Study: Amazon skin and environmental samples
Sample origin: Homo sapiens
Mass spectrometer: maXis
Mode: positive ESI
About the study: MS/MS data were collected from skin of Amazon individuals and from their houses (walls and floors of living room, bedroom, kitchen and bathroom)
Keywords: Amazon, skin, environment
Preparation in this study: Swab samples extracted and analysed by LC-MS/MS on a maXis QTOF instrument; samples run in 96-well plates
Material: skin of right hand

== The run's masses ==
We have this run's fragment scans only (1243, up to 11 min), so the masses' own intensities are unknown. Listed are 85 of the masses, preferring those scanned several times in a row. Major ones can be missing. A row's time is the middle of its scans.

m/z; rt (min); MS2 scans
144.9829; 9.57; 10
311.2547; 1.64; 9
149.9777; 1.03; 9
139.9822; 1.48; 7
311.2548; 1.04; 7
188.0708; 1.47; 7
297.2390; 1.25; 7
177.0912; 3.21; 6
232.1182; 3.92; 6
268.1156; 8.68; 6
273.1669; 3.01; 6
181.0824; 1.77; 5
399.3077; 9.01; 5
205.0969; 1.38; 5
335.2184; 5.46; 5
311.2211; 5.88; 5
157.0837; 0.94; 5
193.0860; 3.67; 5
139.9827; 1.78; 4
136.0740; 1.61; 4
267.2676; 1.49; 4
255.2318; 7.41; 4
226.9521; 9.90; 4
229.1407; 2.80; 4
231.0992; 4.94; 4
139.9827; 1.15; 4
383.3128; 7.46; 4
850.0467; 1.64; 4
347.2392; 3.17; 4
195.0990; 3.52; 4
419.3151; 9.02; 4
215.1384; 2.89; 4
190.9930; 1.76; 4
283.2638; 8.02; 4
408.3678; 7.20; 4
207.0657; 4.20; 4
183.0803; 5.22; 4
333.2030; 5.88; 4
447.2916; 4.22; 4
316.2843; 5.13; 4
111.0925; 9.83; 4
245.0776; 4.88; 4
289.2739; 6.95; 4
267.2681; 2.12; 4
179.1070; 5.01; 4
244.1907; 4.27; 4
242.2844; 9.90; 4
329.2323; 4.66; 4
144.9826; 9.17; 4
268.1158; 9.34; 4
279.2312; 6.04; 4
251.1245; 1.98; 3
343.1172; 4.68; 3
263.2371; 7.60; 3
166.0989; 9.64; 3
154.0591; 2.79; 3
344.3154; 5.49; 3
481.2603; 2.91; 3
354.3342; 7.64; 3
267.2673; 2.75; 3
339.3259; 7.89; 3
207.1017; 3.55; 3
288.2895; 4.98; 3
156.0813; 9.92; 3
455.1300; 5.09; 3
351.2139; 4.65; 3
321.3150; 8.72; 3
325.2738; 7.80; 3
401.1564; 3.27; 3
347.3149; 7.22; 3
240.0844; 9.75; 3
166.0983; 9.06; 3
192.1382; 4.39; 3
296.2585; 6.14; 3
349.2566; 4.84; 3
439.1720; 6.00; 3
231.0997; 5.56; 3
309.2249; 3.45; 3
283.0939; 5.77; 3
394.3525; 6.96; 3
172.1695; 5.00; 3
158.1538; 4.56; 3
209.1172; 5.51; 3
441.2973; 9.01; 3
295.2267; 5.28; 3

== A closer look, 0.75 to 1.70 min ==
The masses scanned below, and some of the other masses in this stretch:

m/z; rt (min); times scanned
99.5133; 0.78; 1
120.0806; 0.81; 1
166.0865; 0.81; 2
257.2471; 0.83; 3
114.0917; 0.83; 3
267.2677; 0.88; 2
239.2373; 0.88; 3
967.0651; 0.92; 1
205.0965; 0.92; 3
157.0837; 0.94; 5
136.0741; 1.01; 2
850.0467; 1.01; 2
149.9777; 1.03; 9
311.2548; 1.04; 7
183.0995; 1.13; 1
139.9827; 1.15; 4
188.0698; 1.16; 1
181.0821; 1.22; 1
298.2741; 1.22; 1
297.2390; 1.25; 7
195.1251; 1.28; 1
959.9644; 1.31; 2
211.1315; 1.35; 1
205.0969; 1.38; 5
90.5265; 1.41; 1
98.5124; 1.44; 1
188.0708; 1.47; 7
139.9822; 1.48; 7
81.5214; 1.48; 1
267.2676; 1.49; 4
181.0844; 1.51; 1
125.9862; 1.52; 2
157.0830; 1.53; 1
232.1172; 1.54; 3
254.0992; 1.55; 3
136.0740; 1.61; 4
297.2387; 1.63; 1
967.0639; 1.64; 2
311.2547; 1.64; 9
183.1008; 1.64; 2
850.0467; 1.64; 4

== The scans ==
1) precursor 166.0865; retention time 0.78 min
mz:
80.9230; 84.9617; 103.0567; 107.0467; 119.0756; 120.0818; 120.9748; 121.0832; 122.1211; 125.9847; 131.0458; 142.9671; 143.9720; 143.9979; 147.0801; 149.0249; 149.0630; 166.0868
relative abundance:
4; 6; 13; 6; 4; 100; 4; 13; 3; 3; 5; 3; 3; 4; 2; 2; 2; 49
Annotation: Likely formula C9H11NO2 ([M+H]+, ion C9H12NO2+). A better scan would help confirm this.
Chance of each structure: 0.07 Cinnamic acid, O=C(O)C=Cc1ccccc1 as [M+NH4]+ | 0.03 Phenylalanine, NC(Cc1ccccc1)C(=O)O as [M+H]+ | 0.90 none of these
Peaks: 120.0818: C8H10N+ loss of CH2O2 | 166.0868: C9H12NO2+ precursor

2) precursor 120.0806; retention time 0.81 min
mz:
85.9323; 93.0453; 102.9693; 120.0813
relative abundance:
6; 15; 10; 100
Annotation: Ion formula C8H10N+; adduct and structure open. A better scan would help confirm this.

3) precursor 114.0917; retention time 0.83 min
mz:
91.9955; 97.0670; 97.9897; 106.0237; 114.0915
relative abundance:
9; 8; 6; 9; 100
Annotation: Ion formula C6H12NO+; adduct and structure open.

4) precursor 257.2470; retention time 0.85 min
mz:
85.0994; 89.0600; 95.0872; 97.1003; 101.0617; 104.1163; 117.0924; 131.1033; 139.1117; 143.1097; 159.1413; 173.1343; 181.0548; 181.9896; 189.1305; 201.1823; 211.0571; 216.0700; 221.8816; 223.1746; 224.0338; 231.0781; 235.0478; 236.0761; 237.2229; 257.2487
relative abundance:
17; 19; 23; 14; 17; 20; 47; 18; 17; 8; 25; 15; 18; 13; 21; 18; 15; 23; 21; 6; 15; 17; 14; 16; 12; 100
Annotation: Likely formula C16H32O2 ([M+H]+, ion C16H33O2+). Some main peaks are unassigned, so the spectrum may be mixed.

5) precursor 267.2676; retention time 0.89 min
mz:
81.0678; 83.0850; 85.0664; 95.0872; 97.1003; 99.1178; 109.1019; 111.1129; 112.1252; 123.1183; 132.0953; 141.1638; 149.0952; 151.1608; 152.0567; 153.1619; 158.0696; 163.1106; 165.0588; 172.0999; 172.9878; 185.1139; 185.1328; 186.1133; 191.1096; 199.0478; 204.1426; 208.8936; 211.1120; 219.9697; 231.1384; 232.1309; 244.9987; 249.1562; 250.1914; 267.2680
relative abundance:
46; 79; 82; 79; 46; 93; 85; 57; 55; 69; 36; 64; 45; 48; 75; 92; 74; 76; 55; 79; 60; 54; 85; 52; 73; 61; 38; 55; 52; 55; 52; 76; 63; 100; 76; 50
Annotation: Best ion formula, uncertain: C18H35O+. A better scan would help confirm this. Some main peaks are unassigned, so the spectrum may be mixed.

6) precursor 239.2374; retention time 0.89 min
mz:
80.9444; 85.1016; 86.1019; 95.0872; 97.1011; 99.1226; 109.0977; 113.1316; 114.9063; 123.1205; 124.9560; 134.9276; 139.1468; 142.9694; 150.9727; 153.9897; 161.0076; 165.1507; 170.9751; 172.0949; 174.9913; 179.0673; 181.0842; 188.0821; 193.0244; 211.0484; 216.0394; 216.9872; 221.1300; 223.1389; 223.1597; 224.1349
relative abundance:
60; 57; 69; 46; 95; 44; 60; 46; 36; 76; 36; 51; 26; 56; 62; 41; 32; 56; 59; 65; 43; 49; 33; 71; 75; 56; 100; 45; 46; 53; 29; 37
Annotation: Best ion formula, uncertain: C16H31O+. Some main peaks are unassigned, so the spectrum may be mixed.

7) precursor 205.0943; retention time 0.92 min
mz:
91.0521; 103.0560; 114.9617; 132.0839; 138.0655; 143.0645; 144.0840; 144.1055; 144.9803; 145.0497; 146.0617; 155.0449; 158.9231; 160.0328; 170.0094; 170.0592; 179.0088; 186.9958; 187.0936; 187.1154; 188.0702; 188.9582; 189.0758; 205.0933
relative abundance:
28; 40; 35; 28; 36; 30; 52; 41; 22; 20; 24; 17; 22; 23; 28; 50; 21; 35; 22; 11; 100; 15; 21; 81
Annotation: Low-mass fragments fit 138.0655 C6H8N3O+.

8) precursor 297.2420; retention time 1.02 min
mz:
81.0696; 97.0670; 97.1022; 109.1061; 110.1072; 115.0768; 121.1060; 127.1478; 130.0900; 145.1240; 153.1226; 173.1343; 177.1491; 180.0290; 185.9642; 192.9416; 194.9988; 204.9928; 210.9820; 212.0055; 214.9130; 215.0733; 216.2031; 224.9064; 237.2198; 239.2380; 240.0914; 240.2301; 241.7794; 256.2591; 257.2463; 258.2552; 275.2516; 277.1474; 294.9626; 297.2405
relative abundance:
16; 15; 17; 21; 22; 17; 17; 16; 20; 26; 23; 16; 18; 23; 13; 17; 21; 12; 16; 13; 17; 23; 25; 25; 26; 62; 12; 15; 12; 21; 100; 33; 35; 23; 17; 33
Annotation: Best ion formula, uncertain: C18H33O3+. Some main peaks are unassigned, so the spectrum may be mixed.

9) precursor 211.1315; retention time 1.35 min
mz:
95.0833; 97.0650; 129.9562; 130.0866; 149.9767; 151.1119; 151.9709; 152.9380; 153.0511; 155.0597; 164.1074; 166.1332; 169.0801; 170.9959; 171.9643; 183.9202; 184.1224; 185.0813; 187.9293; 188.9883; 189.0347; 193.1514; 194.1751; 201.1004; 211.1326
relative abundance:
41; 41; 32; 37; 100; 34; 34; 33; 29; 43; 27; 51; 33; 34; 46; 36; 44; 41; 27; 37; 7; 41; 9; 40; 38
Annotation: Low-mass fragments fit 166.1332 C9H16N3+, 164.1074 C10H14NO+.

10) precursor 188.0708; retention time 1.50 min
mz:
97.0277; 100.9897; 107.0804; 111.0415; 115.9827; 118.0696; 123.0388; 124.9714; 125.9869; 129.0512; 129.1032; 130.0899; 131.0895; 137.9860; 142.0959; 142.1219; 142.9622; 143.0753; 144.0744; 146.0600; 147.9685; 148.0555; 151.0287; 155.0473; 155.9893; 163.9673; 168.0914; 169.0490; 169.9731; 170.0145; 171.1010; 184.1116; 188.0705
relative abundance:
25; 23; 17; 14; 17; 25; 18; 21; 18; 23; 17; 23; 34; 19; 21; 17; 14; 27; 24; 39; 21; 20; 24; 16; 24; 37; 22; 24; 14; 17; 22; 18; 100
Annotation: Best ion formula, uncertain: C11H10NO2+. Some main peaks are unassigned, so the spectrum may be mixed.

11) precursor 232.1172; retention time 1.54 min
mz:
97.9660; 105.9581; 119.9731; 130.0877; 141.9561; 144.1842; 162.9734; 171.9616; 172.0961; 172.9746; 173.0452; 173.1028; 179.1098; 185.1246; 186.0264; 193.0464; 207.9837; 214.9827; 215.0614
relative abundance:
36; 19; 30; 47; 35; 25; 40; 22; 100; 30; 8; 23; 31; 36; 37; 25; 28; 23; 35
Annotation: Best ion formula, uncertain: C10H18NO5+. A better scan would help confirm this. Some main peaks are unassigned, so the spectrum may be mixed.

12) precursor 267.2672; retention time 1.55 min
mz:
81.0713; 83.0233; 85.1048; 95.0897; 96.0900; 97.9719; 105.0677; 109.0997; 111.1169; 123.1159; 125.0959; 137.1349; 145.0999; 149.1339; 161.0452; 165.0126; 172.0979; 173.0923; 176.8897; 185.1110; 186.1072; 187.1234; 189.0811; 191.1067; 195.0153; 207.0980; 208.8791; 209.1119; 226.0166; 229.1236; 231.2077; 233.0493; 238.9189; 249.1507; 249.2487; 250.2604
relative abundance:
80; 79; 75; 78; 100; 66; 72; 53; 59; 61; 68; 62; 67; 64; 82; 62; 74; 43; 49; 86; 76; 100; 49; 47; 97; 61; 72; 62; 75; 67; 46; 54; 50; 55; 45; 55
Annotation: Best ion formula, uncertain: C18H35O+. A better scan would help confirm this. Some main peaks are unassigned, so the spectrum may be mixed.

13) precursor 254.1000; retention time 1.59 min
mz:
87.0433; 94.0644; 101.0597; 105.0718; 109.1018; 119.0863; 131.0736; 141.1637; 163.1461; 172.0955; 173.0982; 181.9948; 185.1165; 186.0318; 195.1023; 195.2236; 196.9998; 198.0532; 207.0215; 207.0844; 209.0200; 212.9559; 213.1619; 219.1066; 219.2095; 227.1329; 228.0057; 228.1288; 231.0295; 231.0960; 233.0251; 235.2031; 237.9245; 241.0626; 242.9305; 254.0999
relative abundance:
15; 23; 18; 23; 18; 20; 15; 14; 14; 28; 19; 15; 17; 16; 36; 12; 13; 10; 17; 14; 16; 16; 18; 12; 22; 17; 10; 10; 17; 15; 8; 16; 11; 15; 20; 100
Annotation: Best ion formula, uncertain: C10H17NNaO5+. This ion alone may not settle the call. Some main peaks are unassigned, so the spectrum may be mixed.

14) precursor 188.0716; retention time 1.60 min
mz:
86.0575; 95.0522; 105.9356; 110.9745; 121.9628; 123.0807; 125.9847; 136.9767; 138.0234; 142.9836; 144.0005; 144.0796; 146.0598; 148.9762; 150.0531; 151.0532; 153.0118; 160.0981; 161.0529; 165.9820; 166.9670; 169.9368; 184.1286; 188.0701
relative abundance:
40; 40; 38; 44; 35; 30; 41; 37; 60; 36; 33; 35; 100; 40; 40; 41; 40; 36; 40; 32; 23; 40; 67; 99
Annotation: Best ion formula, uncertain: C11H10NO2+. A better scan would help confirm this. Some main peaks are unassigned, so the spectrum may be mixed.

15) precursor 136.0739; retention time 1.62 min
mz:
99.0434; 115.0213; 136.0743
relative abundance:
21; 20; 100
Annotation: Best ion formula, uncertain: C6H11NNaO+. A better scan would help confirm this.

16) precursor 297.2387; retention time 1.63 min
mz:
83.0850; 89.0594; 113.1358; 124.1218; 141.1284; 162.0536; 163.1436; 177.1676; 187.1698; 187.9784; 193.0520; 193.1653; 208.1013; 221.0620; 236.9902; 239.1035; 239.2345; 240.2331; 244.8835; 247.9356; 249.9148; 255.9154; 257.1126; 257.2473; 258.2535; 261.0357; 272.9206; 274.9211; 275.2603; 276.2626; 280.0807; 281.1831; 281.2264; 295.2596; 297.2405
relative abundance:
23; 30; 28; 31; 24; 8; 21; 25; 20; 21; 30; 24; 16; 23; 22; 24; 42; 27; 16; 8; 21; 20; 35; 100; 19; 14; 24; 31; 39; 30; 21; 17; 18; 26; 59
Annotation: Low-mass fragments fit 163.1436 C7H19N2O2+, 89.0594 C4H9O2+, 83.0850 C6H11+. Commonly read as 89.0594 (polyethylene glycol unit), though other structures fit.

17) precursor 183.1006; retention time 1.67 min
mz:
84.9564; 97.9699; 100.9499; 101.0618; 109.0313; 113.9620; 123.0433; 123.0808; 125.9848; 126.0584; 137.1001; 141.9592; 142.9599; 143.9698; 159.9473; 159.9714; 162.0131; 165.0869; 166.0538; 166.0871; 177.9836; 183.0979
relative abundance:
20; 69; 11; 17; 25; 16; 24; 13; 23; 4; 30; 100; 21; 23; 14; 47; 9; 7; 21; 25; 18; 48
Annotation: Best ion formula, uncertain: C10H15O3+. A better scan would help confirm this. Some main peaks are unassigned, so the spectrum may be mixed.

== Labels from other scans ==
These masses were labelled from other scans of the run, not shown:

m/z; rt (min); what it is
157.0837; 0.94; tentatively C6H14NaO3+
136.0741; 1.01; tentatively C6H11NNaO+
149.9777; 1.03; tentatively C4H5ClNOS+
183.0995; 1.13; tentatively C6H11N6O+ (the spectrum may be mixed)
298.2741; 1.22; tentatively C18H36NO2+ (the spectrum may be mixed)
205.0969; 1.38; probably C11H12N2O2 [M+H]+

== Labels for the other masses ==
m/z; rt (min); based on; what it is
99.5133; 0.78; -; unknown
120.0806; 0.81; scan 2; probably C8H10N+
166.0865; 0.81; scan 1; probably C9H11NO2 [M+H]+
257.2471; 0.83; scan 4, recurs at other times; probably C16H32O2 [M+H]+ (the spectrum may be mixed) (perhaps background, or a peak's tail)
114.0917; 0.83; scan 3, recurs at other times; probably C6H12NO+ (perhaps background, or a peak's tail)
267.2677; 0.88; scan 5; tentatively C18H35O+ (the spectrum may be mixed)
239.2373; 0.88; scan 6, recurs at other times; tentatively C16H31O+ (the spectrum may be mixed) (perhaps background, or a peak's tail)
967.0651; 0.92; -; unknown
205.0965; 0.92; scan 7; unknown
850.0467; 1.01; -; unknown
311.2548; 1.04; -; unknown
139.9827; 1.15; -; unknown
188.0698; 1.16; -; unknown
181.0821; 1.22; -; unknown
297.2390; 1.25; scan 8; tentatively C18H33O3+ (the spectrum may be mixed)
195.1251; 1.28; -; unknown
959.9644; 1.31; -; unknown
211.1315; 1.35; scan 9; unknown
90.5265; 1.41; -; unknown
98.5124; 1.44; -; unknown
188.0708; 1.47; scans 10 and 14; tentatively C11H10NO2+ (the spectrum may be mixed)
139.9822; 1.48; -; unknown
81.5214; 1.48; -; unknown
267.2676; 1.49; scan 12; tentatively C18H35O+ (the spectrum may be mixed)
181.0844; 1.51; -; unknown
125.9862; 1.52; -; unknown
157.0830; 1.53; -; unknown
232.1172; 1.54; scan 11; tentatively C10H18NO5+ (the spectrum may be mixed)
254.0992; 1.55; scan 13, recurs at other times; tentatively C10H17NNaO5+ (the spectrum may be mixed) (perhaps background, or a peak's tail)
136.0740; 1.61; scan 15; tentatively C6H11NNaO+
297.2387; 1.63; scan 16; unknown
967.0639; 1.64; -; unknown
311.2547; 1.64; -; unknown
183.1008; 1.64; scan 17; tentatively C10H15O3+ (the spectrum may be mixed)
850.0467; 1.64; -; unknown